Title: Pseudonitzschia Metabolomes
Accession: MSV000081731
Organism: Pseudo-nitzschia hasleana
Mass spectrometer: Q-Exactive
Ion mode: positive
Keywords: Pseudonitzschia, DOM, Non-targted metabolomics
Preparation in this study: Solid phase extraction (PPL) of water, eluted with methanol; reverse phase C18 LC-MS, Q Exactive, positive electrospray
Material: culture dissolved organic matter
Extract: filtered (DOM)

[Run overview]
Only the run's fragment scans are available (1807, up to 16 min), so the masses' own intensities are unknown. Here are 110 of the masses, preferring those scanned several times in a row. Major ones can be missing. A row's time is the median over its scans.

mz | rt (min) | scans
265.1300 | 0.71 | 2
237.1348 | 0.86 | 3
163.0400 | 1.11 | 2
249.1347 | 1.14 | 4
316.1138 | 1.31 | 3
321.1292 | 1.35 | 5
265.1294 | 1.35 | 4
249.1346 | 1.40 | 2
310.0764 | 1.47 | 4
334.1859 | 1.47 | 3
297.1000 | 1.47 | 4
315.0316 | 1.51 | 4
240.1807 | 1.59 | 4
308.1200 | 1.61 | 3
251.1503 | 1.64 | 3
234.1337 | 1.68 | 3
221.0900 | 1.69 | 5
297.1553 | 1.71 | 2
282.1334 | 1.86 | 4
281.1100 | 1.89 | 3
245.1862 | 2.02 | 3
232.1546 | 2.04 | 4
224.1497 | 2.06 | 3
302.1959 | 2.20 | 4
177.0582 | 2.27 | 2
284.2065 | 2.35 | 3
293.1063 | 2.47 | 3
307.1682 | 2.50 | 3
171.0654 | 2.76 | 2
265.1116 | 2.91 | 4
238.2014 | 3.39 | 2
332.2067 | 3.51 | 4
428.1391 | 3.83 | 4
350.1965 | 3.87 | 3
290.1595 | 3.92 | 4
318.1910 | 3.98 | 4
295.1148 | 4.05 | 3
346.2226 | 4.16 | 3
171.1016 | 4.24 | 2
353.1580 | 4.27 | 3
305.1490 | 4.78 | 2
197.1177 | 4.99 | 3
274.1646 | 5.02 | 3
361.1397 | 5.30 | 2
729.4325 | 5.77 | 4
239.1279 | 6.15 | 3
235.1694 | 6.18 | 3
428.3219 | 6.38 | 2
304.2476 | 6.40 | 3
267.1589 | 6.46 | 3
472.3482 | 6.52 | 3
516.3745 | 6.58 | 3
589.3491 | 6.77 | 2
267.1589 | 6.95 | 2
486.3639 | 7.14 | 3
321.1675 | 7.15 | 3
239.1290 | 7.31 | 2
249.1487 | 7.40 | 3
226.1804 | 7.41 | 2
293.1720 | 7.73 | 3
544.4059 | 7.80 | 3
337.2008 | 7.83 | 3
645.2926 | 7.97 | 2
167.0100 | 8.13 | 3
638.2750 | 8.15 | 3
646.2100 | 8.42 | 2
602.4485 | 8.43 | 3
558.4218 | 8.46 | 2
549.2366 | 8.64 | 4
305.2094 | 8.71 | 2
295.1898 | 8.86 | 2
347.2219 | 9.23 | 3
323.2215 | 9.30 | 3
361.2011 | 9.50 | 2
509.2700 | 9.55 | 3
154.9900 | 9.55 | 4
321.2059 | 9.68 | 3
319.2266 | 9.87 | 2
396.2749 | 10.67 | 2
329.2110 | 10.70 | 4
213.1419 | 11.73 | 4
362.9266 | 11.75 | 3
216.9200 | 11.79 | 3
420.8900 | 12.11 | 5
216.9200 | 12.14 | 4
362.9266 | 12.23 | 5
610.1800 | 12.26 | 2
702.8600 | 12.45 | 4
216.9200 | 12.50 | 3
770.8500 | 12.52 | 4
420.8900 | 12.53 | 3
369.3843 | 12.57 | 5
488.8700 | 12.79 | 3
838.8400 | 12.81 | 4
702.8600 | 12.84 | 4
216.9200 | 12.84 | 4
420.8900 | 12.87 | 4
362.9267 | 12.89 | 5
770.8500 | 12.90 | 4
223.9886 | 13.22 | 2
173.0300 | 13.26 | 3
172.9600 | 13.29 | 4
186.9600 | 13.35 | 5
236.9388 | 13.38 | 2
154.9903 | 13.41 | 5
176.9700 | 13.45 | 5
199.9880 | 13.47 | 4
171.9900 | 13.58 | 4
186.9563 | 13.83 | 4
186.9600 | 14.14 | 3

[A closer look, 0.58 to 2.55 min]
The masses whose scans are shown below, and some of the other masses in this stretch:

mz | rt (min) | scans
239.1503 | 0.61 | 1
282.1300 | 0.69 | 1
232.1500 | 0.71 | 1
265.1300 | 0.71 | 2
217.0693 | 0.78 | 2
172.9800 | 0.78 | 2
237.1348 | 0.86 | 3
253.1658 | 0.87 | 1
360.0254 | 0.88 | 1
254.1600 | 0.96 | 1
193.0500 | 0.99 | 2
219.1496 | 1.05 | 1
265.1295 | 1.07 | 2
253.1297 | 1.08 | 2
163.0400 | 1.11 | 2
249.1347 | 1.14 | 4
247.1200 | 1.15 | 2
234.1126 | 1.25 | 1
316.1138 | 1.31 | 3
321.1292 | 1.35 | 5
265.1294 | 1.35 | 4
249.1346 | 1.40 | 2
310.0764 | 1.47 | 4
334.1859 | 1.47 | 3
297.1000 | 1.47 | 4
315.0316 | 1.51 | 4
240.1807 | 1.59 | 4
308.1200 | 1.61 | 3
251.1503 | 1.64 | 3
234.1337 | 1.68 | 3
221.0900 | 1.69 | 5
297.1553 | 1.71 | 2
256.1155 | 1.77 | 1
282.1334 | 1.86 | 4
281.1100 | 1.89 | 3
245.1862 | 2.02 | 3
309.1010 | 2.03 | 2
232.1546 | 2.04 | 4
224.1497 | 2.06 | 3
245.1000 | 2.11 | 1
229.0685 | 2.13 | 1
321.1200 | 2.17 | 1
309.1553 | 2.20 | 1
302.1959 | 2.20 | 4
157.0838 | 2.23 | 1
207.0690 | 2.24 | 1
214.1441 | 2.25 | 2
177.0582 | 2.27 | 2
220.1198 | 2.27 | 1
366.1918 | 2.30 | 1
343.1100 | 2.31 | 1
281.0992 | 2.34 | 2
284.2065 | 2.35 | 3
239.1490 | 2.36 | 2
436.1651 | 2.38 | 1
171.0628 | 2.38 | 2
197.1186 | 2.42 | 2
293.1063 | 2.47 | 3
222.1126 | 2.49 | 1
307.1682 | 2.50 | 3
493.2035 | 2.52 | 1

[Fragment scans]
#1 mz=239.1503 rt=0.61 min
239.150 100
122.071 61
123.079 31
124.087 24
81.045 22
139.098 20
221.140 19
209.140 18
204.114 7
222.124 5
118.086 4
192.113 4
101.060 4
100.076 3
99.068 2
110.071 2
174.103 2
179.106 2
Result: The ion is C11H19N4O2+. Estimated probability 0.99. Class: Diazines.

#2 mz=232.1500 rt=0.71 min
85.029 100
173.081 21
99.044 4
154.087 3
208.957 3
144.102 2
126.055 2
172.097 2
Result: Unassigned.

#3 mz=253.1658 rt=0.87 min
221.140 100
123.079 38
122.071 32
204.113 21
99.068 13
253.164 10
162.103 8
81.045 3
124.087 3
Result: Peaks explained: 204.113 C11H14N3O+, 162.103 C9H12N3+, 122.071 C6H8N3+. The ion is C12H21N4O2+. Estimated probability 0.99.

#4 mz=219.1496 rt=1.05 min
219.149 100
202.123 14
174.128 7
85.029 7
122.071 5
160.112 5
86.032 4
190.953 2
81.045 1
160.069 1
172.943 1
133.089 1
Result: The ion is C13H19N2O+. Estimated probability 0.96.

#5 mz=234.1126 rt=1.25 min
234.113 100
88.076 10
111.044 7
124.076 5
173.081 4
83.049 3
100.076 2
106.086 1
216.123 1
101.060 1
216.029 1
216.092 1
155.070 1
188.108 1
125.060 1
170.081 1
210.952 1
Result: Assigned product ions: 111.044 C6H7O2+, 88.076 C4H10NO+. C13H16NO3+; most likely C13H15NO3 as [M+H]+. No structure assigned. Estimated probability 0.74.
Possible structures for C13H15NO3 [M+H]+ (probability): 3-[1-(3-methoxyanilino)ethylidene]oxolan-2-one, COc1cccc(NC(C)=C2CCOC2=O)c1 (7%); 3-{[(3-methoxyphenyl)amino]methylidene}pentane-2,4-dione, COc1cccc(NC=C(C(C)=O)C(C)=O)c1 (6%); something else (87%)

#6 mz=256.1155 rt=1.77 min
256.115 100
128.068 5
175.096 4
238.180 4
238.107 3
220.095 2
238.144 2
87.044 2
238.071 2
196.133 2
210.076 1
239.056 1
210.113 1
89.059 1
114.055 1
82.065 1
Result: Mass differences fit 2 H2O to 220.095. Fragments: 175.096 C8H15O4+, 128.068 C4H11NNaO2+. Best ion formula, uncertain: C10H19NNaO5+.

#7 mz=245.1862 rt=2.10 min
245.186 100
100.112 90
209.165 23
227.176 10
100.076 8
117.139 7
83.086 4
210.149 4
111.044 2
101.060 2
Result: C12H25N2O3+; most likely C12H24N2O3 as [M+H]+. No structure assigned. Estimated probability 0.99.
Possible structures for C12H24N2O3 [M+H]+ (probability): 6-(6-aminohexylamino)-6-oxohexanoic acid, NCCCCCCNC(=O)CCCCC(=O)O (in silico) (22%); something else (78%)

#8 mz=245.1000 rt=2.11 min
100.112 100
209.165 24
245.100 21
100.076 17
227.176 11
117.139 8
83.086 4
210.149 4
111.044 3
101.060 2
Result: Small ions: 100.076 C5H10NO+.

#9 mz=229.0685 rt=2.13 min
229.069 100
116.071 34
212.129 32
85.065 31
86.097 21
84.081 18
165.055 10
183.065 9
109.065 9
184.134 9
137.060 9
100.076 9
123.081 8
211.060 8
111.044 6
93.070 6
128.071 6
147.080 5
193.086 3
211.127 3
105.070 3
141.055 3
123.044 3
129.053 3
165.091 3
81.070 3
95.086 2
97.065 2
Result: Small ions: 105.070 C8H9+, 97.065 C6H9O+, 85.065 C5H9O+.

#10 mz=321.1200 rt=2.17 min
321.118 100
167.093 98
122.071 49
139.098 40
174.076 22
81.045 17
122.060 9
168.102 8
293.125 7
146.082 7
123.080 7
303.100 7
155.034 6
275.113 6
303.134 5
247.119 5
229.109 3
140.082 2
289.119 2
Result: Formula candidates: C14H17N4O5+ 0.59. The first would be C14H16N4O5 as [M+H]+. Assuming C14H17N4O5+: assigned product ions: 167.093 C7H11N4O+, 139.098 C6H11N4+, 122.071 C6H8N3+.

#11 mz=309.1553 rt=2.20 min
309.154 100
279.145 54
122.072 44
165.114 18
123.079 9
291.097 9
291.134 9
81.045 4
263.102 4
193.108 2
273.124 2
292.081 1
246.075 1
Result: Mass differences fit CH2O to 279.145. Small ions: 165.114 C8H13N4+, 122.072 C6H8N3+, 81.045 C4H5N2+.

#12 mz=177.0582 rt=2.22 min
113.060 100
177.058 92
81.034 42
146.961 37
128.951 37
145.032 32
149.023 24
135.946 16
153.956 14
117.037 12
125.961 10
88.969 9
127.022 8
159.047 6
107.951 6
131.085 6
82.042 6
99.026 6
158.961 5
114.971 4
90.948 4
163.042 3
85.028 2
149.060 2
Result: Mass differences fit CH4O to 145.032, C2H4O2 to 117.037. Small ions: 113.060 C6H9O2+.

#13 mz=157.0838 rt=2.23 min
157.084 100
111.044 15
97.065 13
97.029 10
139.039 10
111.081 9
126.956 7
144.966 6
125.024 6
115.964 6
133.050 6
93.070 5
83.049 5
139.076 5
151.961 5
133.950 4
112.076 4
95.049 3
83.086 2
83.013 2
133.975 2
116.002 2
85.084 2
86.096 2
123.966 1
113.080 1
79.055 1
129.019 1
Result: Small ions: 112.076 C6H10NO+, 111.044 C6H7O2+, 97.029 C5H5O2+, 83.049 C5H7O+, 83.013 C4H3O2+.

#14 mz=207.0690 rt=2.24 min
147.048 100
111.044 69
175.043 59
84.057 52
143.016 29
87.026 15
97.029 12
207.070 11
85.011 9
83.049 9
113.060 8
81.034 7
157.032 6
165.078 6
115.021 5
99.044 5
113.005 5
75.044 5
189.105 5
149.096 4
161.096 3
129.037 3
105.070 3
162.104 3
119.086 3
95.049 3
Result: Mass differences fit CH4O to 175.043, C2H4O2 to 147.048. C8H15O4S+; most likely C8H14O4S as [M+H]+. No structure assigned. Estimated probability 0.89.

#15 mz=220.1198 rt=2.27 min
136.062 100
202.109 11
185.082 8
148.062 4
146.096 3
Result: The ion is C10H14N5O+. Estimated probability 1.00. Class: Imidazopyrimidines.

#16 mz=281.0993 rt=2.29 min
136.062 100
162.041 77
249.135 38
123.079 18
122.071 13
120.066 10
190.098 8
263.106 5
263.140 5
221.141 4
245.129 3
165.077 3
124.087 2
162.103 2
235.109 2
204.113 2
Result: Fragments: 162.041 C6H4N5O+, 136.062 C5H6N5+, 122.071 C6H8N3+. C10H13N6O4+; most likely C10H12N6O4 as [M+H]+. No structure assigned. Estimated probability 0.99.
Possible structures for C10H12N6O4 [M+H]+ (probability): 3-hydroxy-2-(7H-purin-6-ylcarbamoylamino)butanoic acid, CC(O)C(NC(=O)Nc1ncnc2nc[nH]c12)C(=O)O (47%); something else (53%)

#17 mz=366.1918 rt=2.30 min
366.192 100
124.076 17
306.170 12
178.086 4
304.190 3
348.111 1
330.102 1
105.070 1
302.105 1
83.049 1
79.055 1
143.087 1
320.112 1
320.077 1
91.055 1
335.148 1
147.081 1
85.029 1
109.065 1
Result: Mass differences fit C2H4O2 to 306.170. Formula candidates: C19H28NO6+ 0.59. Assuming C19H28NO6+: assigned ions: 306.170 C17H24NO4+, 178.086 C10H12NO2+.

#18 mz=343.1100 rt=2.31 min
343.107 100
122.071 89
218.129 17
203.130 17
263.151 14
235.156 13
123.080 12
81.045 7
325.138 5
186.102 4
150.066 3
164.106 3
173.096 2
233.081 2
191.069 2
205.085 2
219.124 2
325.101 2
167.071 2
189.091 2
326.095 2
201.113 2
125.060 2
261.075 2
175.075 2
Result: Small ions: 122.071 C6H8N3+, 81.045 C4H5N2+.

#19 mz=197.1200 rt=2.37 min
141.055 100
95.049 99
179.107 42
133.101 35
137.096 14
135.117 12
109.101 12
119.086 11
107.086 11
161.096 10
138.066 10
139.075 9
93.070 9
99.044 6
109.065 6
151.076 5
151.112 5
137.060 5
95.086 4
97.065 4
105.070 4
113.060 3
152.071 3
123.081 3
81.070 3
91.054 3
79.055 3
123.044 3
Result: No confident match or formula.

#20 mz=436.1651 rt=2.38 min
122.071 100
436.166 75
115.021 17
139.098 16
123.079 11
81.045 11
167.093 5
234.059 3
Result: Small ions: 167.093 C7H11N4O+, 139.098 C6H11N4+, 122.071 C6H8N3+, 81.045 C4H5N2+. Formula candidates: C19H26N5O5S+ 0.51. The first would be C19H25N5O5S as [M+H]+.

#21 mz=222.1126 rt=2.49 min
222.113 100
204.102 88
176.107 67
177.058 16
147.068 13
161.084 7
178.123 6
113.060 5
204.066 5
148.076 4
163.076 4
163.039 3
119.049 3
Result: C12H16NO3+; most likely C12H15NO3 as [M+H]+. No structure assigned. Estimated probability 0.90.

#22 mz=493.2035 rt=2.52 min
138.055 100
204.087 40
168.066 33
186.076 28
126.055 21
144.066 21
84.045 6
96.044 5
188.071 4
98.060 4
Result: Peaks explained: 204.087 C8H14NO5+, 168.066 C8H10NO3+, 138.055 C7H8NO2+. The ion is C20H33N2O12+. Estimated probability 1.00. Class: Organooxygen compounds.

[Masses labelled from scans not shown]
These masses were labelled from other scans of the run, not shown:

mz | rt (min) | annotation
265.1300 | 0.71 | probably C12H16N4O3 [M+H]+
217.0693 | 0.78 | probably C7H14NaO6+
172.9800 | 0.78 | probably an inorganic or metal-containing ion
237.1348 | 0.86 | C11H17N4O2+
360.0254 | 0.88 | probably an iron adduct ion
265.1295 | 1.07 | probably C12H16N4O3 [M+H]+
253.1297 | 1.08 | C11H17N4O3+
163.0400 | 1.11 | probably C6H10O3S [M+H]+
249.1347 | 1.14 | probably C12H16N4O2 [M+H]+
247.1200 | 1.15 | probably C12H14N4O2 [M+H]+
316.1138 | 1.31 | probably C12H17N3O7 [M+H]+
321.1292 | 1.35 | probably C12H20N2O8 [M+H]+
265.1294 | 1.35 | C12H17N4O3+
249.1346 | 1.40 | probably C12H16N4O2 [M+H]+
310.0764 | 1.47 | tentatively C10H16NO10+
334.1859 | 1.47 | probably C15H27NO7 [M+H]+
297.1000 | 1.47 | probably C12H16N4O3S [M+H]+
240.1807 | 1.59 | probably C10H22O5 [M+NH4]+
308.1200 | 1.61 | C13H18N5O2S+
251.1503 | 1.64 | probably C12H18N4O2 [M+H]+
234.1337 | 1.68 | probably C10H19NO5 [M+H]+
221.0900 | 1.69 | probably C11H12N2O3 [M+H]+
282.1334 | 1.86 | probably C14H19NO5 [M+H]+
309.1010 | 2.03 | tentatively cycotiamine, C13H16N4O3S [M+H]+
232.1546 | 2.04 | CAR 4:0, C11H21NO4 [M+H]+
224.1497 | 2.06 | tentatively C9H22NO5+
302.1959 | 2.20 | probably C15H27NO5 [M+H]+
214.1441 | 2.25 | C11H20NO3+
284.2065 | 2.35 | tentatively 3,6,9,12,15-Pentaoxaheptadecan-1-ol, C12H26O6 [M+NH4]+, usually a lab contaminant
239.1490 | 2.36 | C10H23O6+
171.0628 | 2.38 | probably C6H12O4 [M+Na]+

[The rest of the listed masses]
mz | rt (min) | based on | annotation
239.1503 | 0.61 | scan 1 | C11H19N4O2+
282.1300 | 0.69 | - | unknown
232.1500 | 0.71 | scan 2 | unknown
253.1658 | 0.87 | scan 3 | C12H21N4O2+
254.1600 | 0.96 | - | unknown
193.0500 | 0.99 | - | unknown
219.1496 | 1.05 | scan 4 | C13H19N2O+
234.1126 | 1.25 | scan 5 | probably C13H15NO3 [M+H]+
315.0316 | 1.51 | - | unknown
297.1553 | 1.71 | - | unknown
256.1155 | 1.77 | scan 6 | tentatively C10H19NNaO5+
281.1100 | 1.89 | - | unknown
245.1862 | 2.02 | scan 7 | probably C12H24N2O3 [M+H]+
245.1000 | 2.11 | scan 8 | unknown
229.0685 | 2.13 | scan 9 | unknown
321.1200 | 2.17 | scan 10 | unknown
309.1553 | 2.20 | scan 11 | unknown
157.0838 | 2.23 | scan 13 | unknown
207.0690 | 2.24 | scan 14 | probably C8H14O4S [M+H]+
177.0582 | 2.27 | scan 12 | unknown
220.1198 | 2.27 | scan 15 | C10H14N5O+
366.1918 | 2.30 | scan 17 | unknown
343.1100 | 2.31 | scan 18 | unknown
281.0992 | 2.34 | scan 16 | probably C10H12N6O4 [M+H]+
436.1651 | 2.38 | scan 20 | unknown
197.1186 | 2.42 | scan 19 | unknown
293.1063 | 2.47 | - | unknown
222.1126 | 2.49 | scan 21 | probably C12H15NO3 [M+H]+
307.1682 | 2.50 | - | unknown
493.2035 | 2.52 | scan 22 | C20H33N2O12+